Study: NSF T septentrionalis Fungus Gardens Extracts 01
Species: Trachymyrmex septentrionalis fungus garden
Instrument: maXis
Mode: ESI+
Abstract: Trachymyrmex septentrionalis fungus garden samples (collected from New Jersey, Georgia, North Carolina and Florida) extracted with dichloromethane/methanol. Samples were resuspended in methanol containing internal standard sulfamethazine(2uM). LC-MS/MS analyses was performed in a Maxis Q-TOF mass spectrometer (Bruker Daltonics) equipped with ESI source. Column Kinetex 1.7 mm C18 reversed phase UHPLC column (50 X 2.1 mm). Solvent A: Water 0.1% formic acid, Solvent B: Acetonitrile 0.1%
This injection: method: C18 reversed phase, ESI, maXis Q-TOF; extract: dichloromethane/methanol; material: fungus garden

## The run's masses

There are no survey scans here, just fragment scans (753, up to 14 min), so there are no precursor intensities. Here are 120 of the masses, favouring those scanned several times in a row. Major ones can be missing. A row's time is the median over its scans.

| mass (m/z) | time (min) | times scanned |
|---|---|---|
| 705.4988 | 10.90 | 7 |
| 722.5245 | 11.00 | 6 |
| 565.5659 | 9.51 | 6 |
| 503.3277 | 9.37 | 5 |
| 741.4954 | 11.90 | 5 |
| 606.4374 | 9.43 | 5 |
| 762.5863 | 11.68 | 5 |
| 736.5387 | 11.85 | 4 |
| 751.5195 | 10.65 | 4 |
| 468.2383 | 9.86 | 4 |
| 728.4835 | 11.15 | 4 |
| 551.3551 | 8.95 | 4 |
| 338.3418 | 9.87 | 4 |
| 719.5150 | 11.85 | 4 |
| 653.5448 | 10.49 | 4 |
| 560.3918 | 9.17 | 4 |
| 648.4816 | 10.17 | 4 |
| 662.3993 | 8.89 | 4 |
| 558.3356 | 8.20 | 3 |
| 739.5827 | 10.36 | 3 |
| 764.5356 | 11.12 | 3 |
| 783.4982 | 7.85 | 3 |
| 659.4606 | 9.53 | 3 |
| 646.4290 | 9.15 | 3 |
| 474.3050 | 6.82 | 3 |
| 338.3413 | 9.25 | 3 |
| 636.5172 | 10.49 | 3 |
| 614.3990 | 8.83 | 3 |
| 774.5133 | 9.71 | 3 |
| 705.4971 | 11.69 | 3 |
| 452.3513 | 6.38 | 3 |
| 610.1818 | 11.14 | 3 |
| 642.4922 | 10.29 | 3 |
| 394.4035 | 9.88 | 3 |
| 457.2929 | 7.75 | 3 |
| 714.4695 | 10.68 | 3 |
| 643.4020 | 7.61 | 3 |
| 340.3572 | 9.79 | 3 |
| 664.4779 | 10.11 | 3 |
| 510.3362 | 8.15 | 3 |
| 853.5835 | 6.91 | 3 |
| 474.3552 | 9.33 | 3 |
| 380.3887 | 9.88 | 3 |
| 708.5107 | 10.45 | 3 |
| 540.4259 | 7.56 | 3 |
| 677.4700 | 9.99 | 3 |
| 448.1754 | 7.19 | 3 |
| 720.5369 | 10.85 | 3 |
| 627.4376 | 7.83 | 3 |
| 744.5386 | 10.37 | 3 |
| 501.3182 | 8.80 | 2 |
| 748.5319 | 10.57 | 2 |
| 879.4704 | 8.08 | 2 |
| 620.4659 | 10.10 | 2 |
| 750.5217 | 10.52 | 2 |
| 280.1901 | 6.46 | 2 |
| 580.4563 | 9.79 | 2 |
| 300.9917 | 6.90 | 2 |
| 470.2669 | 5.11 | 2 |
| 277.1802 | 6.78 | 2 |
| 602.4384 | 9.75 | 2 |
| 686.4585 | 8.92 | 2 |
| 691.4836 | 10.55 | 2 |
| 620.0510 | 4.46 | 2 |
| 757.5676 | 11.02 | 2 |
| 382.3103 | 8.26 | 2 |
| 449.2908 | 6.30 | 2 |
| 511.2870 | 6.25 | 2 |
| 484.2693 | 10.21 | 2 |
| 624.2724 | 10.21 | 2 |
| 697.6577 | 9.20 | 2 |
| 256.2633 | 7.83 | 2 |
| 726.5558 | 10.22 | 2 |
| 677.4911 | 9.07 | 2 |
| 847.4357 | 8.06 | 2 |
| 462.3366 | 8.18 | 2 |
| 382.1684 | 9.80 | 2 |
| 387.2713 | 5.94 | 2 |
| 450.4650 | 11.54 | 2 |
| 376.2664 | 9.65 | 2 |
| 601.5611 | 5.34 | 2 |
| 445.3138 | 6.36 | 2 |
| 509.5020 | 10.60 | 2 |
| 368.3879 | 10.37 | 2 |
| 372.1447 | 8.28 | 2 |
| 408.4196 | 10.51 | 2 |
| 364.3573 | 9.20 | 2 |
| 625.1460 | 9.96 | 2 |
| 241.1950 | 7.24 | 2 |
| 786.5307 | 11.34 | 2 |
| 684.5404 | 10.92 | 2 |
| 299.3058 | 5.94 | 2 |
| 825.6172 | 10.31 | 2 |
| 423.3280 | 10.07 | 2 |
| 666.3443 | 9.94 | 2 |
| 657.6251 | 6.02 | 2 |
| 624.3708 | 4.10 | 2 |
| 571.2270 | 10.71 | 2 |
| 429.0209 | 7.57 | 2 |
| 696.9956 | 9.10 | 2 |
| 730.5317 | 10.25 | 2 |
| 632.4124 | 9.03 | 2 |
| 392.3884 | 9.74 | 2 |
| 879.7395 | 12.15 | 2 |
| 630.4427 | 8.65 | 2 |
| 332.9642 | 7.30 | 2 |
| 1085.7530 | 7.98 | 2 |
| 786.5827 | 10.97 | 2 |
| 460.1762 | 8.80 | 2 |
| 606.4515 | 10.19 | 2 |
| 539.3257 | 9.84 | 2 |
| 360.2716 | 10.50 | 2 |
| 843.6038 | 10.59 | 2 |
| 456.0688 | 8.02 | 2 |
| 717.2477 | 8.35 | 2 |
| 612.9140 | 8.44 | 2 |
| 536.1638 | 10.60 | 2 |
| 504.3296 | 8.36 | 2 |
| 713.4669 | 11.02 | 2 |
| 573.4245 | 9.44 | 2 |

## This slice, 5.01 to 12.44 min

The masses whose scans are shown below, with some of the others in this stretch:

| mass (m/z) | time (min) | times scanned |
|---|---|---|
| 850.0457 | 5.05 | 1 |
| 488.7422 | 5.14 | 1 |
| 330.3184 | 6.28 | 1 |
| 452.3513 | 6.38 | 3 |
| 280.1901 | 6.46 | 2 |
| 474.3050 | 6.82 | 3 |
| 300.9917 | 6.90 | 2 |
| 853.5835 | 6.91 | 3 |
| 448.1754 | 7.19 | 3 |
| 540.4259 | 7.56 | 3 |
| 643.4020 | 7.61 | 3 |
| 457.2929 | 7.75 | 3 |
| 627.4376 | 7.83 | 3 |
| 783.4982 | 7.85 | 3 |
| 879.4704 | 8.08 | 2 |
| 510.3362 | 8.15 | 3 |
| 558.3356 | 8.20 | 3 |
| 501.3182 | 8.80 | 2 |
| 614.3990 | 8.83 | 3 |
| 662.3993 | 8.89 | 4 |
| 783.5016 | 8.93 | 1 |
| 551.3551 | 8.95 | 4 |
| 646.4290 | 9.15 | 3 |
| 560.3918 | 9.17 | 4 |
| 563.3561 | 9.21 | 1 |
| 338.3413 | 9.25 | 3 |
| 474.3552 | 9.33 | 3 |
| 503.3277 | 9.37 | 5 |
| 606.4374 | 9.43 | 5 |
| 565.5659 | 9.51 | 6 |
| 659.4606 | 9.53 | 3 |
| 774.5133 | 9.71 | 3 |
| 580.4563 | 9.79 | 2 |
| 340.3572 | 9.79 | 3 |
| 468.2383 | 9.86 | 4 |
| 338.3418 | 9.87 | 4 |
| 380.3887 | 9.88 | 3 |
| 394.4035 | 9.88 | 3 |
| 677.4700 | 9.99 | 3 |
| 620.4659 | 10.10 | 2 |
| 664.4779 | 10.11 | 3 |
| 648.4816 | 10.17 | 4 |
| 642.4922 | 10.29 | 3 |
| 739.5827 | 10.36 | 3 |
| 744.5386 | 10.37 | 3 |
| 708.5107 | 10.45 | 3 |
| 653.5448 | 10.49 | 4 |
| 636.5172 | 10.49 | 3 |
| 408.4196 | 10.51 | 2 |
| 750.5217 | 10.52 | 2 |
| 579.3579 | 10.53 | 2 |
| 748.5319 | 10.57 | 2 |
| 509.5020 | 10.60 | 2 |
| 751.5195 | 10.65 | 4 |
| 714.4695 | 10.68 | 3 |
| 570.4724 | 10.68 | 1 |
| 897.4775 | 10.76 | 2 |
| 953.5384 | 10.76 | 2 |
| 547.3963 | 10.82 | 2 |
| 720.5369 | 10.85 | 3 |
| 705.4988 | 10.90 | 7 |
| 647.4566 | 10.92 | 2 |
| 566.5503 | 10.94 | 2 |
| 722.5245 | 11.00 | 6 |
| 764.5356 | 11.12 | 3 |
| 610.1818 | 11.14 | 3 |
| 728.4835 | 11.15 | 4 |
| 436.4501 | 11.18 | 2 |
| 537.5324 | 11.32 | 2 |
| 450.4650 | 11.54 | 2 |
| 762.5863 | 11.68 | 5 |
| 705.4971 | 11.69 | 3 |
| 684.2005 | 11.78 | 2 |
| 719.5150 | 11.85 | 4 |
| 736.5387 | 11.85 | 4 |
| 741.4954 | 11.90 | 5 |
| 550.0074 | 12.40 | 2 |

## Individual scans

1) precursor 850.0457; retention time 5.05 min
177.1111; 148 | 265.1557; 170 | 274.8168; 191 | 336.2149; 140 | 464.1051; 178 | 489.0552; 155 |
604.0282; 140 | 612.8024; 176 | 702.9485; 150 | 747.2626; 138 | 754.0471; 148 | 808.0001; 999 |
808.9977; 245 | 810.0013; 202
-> Mass differences fit C3H6 to 808.0001.

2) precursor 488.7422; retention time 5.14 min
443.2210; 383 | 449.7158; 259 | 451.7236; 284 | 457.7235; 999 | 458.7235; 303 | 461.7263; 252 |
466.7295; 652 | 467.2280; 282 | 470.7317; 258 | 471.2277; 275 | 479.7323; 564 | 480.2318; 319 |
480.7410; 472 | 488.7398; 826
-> Mass differences fit H2O to 470.7317.

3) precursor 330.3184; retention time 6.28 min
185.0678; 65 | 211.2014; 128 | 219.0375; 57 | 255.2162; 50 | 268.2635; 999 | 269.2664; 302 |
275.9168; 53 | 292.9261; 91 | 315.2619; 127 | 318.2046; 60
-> Ion C19H41N2O2+, likely [M+H]+ of C19H40N2O2; structure open. The selected precursor is its M+1 isotope peak.

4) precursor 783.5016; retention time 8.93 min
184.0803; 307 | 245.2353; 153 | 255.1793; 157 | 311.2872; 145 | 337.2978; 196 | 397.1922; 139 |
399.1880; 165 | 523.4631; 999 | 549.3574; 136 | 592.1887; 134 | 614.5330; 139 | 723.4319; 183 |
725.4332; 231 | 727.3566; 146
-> Probably PI 30:0, C39H75O13P, as [M+H]+.

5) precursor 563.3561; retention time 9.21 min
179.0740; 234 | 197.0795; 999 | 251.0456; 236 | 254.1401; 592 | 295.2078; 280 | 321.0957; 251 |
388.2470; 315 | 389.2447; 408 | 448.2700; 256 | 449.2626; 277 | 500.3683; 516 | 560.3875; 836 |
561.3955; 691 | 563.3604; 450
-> Best ion formula, uncertain: C30H52NaO8+. A better scan would help confirm this. Some main peaks are unassigned, so the spectrum may be mixed.

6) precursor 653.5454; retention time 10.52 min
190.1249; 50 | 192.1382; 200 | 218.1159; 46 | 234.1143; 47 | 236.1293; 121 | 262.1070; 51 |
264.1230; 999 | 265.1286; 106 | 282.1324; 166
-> Best ion formula, uncertain: C38H73N2O6+. Another ion of the same compound would help confirm this.
Assigned peaks:
  192.1382 = C12H18NO+
  262.1070 = C14H16NO4+
  264.1230 = C14H18NO4+
  282.1324 = C14H20NO5+

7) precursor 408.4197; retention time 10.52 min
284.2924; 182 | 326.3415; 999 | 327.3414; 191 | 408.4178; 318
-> Best ion formula, uncertain: C27H54NO+. A better scan would help confirm this.
Assigned peaks:
  326.3415 = C21H44NO+ (C6H10 lost)
  408.4178 = precursor

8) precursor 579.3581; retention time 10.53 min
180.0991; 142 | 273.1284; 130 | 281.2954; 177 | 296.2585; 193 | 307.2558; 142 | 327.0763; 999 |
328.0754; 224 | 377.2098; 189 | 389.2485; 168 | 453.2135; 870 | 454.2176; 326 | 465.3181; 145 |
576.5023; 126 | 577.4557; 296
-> Best ion formula, uncertain: C36H52O4P+. A better scan would help confirm this. Some main peaks are unassigned, so the spectrum may be mixed.

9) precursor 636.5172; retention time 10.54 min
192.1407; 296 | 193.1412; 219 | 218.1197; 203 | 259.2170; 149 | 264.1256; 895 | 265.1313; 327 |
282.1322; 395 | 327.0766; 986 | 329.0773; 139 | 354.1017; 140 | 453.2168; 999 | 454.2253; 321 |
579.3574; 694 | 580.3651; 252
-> Best ion formula, uncertain: C38H70NO6+. A better scan would help confirm this. Some main peaks are unassigned, so the spectrum may be mixed.

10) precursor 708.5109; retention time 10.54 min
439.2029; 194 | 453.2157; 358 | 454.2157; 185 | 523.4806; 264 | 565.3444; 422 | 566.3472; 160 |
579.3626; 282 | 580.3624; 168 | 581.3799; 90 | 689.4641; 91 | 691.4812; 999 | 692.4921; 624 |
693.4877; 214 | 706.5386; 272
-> Formula candidates: C46H66N3O3+, score 0.24.

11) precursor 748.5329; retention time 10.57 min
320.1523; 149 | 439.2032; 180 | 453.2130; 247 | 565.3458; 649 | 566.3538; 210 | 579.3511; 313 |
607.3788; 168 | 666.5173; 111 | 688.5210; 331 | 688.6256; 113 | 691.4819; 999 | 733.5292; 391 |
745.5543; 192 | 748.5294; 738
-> Best ion formula, uncertain: C41H75NNaO9+. Another ion of the same compound would help confirm this.

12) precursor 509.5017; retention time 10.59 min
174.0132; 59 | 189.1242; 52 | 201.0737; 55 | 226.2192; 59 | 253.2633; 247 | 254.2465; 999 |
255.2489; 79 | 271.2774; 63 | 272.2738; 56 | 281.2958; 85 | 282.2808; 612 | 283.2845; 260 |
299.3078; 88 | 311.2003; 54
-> Best ion formula, uncertain: C32H65N2O2+. A better scan would help confirm this.
Assigned peaks:
  253.2633 = C16H33N2+
  254.2465 = C16H32NO+
  281.2958 = C18H37N2+

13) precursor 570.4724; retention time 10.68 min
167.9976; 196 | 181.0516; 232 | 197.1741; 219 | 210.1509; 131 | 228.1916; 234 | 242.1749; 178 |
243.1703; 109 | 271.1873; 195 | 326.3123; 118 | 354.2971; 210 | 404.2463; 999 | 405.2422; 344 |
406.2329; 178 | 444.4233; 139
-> Best ion formula, uncertain: C33H64NO6+. Another ion of the same compound would help confirm this. Some main peaks are unassigned, so the spectrum may be mixed.

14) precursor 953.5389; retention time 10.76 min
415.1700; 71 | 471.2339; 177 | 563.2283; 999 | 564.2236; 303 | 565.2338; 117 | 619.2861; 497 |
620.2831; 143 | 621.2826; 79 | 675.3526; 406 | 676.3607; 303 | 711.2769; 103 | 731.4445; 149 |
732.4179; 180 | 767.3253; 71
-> Best ion formula, uncertain: C56H74N4NaO8+. Another ion of the same compound would help confirm this.
Assigned peaks:
  415.1700 = C30H23O2+
  471.2339 = C25H36NaO7+
  564.2236 = C35H31N3NaO3+
  711.2769 = C40H40N4NaO7+

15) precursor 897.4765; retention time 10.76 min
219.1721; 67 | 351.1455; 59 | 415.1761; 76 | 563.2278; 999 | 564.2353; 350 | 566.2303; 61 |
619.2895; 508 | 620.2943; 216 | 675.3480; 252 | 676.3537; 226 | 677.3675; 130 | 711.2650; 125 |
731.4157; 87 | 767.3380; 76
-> Best ion formula, uncertain: C53H69O12+.
Candidates for C53H68O12 [M+H]+, with the chance of each:
  CC(C)(C)c1cc(CCC(=O)OCC(COC(=O)CCc2ccc(O)cc2)(COC(=O)CCc2ccc(O)cc2)COC(=O)CCc2cc(C(C)(C)C)c(O)c(C(C)(C)C)c2)ccc1O (in silico) 14%
  something else 86%
Assigned peaks:
  415.1761 = C23H27O7+
  563.2278 = C32H35O9+
  564.2353 = C32H36O9+•
  619.2895 = C36H43O9+
  677.3675 = C40H53O9+
  731.4157 = C44H59O9+

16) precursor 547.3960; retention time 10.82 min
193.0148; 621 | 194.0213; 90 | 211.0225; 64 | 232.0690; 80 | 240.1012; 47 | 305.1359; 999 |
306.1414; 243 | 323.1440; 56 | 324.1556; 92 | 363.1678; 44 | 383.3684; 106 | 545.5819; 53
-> The ion is C33H55O6+. A better scan would help confirm this.

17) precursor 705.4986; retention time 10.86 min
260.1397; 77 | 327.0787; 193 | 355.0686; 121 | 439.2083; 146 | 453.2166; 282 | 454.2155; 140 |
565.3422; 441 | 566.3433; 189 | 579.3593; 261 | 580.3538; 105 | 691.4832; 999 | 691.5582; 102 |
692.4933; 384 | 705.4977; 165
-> Best ion formula, uncertain: C45H70O4P+. A better scan would help confirm this.
Candidates for C45H69O4P [M+H]+, with the chance of each:
  tris(2-nonylphenyl) phosphate, CCCCCCCCCc1ccccc1OP(=O)(Oc1ccccc1CCCCCCCCC)Oc1ccccc1CCCCCCCCC 13%
  tris(4-nonylphenyl) phosphate, CCCCCCCCCc1ccc(OP(=O)(Oc2ccc(CCCCCCCCC)cc2)Oc2ccc(CCCCCCCCC)cc2)cc1 3%
  something else 84%
Assigned peaks:
  453.2166 = C27H34O4P+
  565.3422 = C35H50O4P+
  579.3593 = C36H52O4P+
  691.4832 = C44H68O4P+ (CH2 lost)
  692.4933 = C44H69O4P+•
  705.4977 = precursor

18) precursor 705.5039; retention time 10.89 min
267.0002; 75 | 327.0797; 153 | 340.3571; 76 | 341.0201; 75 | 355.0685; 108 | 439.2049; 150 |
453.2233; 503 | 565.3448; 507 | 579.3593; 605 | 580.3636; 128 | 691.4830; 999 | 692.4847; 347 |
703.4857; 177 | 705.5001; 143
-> Best ion formula, uncertain: C45H70O4P+. A better scan would help confirm this.
Candidates for C45H69O4P [M+H]+, with the chance of each:
  tris(2-nonylphenyl) phosphate, CCCCCCCCCc1ccccc1OP(=O)(Oc1ccccc1CCCCCCCCC)Oc1ccccc1CCCCCCCCC 11%
  tris(4-nonylphenyl) phosphate, CCCCCCCCCc1ccc(OP(=O)(Oc2ccc(CCCCCCCCC)cc2)Oc2ccc(CCCCCCCCC)cc2)cc1 3%
  something else 86%
Assigned peaks:
  439.2049 = C26H32O4P+
  565.3448 = C35H50O4P+
  579.3593 = C36H52O4P+
  691.4830 = C44H68O4P+ (CH2 lost)
  705.5001 = precursor

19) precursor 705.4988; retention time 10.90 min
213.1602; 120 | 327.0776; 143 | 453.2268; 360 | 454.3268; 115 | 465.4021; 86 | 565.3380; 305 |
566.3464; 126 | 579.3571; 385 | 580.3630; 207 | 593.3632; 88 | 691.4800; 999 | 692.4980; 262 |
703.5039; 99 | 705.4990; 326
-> Best ion formula, uncertain: C45H70O4P+. A better scan would help confirm this.

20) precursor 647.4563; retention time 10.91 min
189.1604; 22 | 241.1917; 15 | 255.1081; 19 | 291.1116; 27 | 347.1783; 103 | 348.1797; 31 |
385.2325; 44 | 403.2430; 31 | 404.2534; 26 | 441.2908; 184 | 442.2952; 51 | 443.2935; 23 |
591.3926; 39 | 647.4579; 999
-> The ion is C42H64O3P+. A better scan would help confirm this.

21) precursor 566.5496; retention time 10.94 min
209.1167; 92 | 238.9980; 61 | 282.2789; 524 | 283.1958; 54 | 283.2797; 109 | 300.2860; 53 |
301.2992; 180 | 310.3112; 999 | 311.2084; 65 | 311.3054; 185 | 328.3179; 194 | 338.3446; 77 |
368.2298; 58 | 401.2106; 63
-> The ion is C36H72NO3+. A better scan would help confirm this.
Assigned peaks:
  282.2789 = C18H36NO+
  310.3112 = C20H40NO+

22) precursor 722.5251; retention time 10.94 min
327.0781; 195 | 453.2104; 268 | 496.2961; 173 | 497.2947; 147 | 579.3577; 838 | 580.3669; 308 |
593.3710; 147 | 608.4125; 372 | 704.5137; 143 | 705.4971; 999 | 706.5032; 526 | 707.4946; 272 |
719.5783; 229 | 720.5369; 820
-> Mass differences fit NH3 to 705.4971, H2O to 704.5137.

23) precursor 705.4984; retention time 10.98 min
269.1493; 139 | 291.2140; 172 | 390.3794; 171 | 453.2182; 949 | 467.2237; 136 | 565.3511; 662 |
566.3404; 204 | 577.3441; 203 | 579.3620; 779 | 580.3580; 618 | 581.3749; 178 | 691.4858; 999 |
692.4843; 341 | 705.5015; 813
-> Best ion formula, uncertain: C45H70O4P+. A better scan would help confirm this.

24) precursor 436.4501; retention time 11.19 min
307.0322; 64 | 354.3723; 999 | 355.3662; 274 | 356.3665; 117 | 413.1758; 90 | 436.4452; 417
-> The ion is C29H58NO+. A better scan would help confirm this.
Assigned peaks:
  354.3723 = C23H48NO+ (C6H10 lost)

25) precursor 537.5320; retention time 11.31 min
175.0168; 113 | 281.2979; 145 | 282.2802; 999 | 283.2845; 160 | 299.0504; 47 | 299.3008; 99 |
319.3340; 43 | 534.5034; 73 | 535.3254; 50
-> Tentatively N-[2-(hexadecanoylamino)ethyl]hexadecanamide, CCCCCCCCCCCCCCCC(=O)NCCNC(=O)CCCCCCCCCCCCCCC or a related isomer (C34H68N2O2, [M+H]+). A better scan would help confirm this.
Assigned peaks:
  282.2802 = C18H36NO+

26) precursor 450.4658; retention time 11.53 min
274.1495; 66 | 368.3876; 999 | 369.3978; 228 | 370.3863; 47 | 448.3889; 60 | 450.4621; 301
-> Ion C30H60NO+, likely [M+H]+ of C30H59NO; structure open.
Candidates for C30H59NO [M+H]+, with the chance of each:
  CCCCCCCCCCCCCCCCCCCCCCCC(=O)NC1CCCCC1 (in silico) 10%
  something else 90%
Assigned peaks:
  368.3876 = C24H50NO+ (C6H10 lost)
  450.4621 = precursor

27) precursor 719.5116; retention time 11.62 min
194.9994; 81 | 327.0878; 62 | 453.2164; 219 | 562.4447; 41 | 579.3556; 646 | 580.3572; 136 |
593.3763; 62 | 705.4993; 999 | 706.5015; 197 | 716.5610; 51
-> Formula candidates: C41H72N2O6P+, score 0.14.

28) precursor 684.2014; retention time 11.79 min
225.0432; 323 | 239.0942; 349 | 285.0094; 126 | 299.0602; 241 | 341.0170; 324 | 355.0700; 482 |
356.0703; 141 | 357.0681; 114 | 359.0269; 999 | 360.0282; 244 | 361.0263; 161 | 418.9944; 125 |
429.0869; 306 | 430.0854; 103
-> Reads as siloxane background ion.

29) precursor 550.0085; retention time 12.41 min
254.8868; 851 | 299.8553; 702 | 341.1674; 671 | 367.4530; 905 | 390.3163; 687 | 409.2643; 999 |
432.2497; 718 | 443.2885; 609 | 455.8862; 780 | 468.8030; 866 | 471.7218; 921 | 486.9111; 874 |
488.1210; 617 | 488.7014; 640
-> Reads as inorganic or metal-containing ion.

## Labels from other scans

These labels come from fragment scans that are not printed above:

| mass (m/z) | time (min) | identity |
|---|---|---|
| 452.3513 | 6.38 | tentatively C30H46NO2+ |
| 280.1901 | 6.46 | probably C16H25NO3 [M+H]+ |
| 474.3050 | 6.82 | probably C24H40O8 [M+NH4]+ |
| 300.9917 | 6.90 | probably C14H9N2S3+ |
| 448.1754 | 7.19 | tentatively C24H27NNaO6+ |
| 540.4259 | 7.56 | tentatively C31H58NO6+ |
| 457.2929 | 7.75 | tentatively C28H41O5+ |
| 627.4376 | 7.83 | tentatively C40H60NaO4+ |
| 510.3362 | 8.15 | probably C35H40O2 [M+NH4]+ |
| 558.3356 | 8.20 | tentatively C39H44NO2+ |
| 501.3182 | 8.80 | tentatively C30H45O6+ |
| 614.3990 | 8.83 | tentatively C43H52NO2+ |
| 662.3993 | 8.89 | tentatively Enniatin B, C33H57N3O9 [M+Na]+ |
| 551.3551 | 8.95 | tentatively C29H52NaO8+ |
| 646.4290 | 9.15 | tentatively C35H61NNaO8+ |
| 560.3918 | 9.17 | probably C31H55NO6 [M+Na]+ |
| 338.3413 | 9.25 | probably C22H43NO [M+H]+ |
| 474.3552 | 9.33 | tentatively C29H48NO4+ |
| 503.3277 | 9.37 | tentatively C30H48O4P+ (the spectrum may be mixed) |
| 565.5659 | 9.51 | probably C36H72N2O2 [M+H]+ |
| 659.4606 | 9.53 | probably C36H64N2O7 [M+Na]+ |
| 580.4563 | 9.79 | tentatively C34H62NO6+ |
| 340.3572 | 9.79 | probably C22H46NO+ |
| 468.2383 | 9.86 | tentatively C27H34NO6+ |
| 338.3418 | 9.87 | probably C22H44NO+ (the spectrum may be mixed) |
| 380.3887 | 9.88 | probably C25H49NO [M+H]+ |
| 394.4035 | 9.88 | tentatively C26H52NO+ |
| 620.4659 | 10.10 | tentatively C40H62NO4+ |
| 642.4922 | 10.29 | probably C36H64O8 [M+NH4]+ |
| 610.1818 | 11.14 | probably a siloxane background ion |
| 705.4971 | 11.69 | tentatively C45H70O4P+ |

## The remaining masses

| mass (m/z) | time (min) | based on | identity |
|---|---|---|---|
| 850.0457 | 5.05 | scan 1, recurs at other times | not assigned (perhaps background, or a peak's tail) |
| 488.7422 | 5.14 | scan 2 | not assigned |
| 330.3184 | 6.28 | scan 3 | perhaps an isotope peak of C19H41N2O2+ |
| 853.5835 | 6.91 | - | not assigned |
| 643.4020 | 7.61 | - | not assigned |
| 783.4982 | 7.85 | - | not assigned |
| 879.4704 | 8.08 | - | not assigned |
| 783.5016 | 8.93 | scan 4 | likely PI 30:0, C39H75O13P [M+H]+ |
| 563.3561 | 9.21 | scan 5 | tentatively C30H52NaO8+ (the spectrum may be mixed) |
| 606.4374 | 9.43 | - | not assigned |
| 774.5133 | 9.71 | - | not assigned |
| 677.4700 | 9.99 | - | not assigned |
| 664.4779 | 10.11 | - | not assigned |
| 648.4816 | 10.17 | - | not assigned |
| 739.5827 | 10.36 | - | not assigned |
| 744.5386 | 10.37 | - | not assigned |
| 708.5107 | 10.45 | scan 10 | not assigned |
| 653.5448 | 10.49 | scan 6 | tentatively C38H73N2O6+ |
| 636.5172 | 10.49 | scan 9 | tentatively C38H70NO6+ (the spectrum may be mixed) |
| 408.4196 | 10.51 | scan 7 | tentatively C27H54NO+ |
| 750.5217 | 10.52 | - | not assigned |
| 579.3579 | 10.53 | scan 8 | tentatively C36H52O4P+ (the spectrum may be mixed) |
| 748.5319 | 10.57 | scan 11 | tentatively C41H75NNaO9+ |
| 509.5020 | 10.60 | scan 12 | tentatively C32H65N2O2+ |
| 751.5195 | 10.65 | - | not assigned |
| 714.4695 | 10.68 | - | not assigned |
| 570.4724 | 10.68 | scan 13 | tentatively C33H64NO6+ (the spectrum may be mixed) |
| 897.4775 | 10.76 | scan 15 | tentatively C53H69O12+ |
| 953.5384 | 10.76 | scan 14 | tentatively C56H74N4NaO8+ |
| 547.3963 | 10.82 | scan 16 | probably C33H55O6+ |
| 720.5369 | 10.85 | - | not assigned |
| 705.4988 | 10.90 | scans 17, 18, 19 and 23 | tentatively C45H70O4P+ |
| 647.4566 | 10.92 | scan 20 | probably C42H64O3P+ |
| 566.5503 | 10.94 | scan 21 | probably C36H72NO3+ |
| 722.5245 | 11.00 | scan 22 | not assigned |
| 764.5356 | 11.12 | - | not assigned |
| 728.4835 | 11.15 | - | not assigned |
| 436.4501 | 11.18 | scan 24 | probably C29H58NO+ |
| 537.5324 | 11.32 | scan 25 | tentatively N-[2-(hexadecanoylamino)ethyl]hexadecanamide or an isomer, C34H68N2O2 [M+H]+, usually a lab contaminant |
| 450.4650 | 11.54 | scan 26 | probably C30H59NO [M+H]+ |
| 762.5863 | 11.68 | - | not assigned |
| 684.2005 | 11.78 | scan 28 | probably a siloxane background ion |
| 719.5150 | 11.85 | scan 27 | not assigned |
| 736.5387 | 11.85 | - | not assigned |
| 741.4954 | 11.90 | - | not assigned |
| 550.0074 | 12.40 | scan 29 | probably an inorganic or metal-containing ion |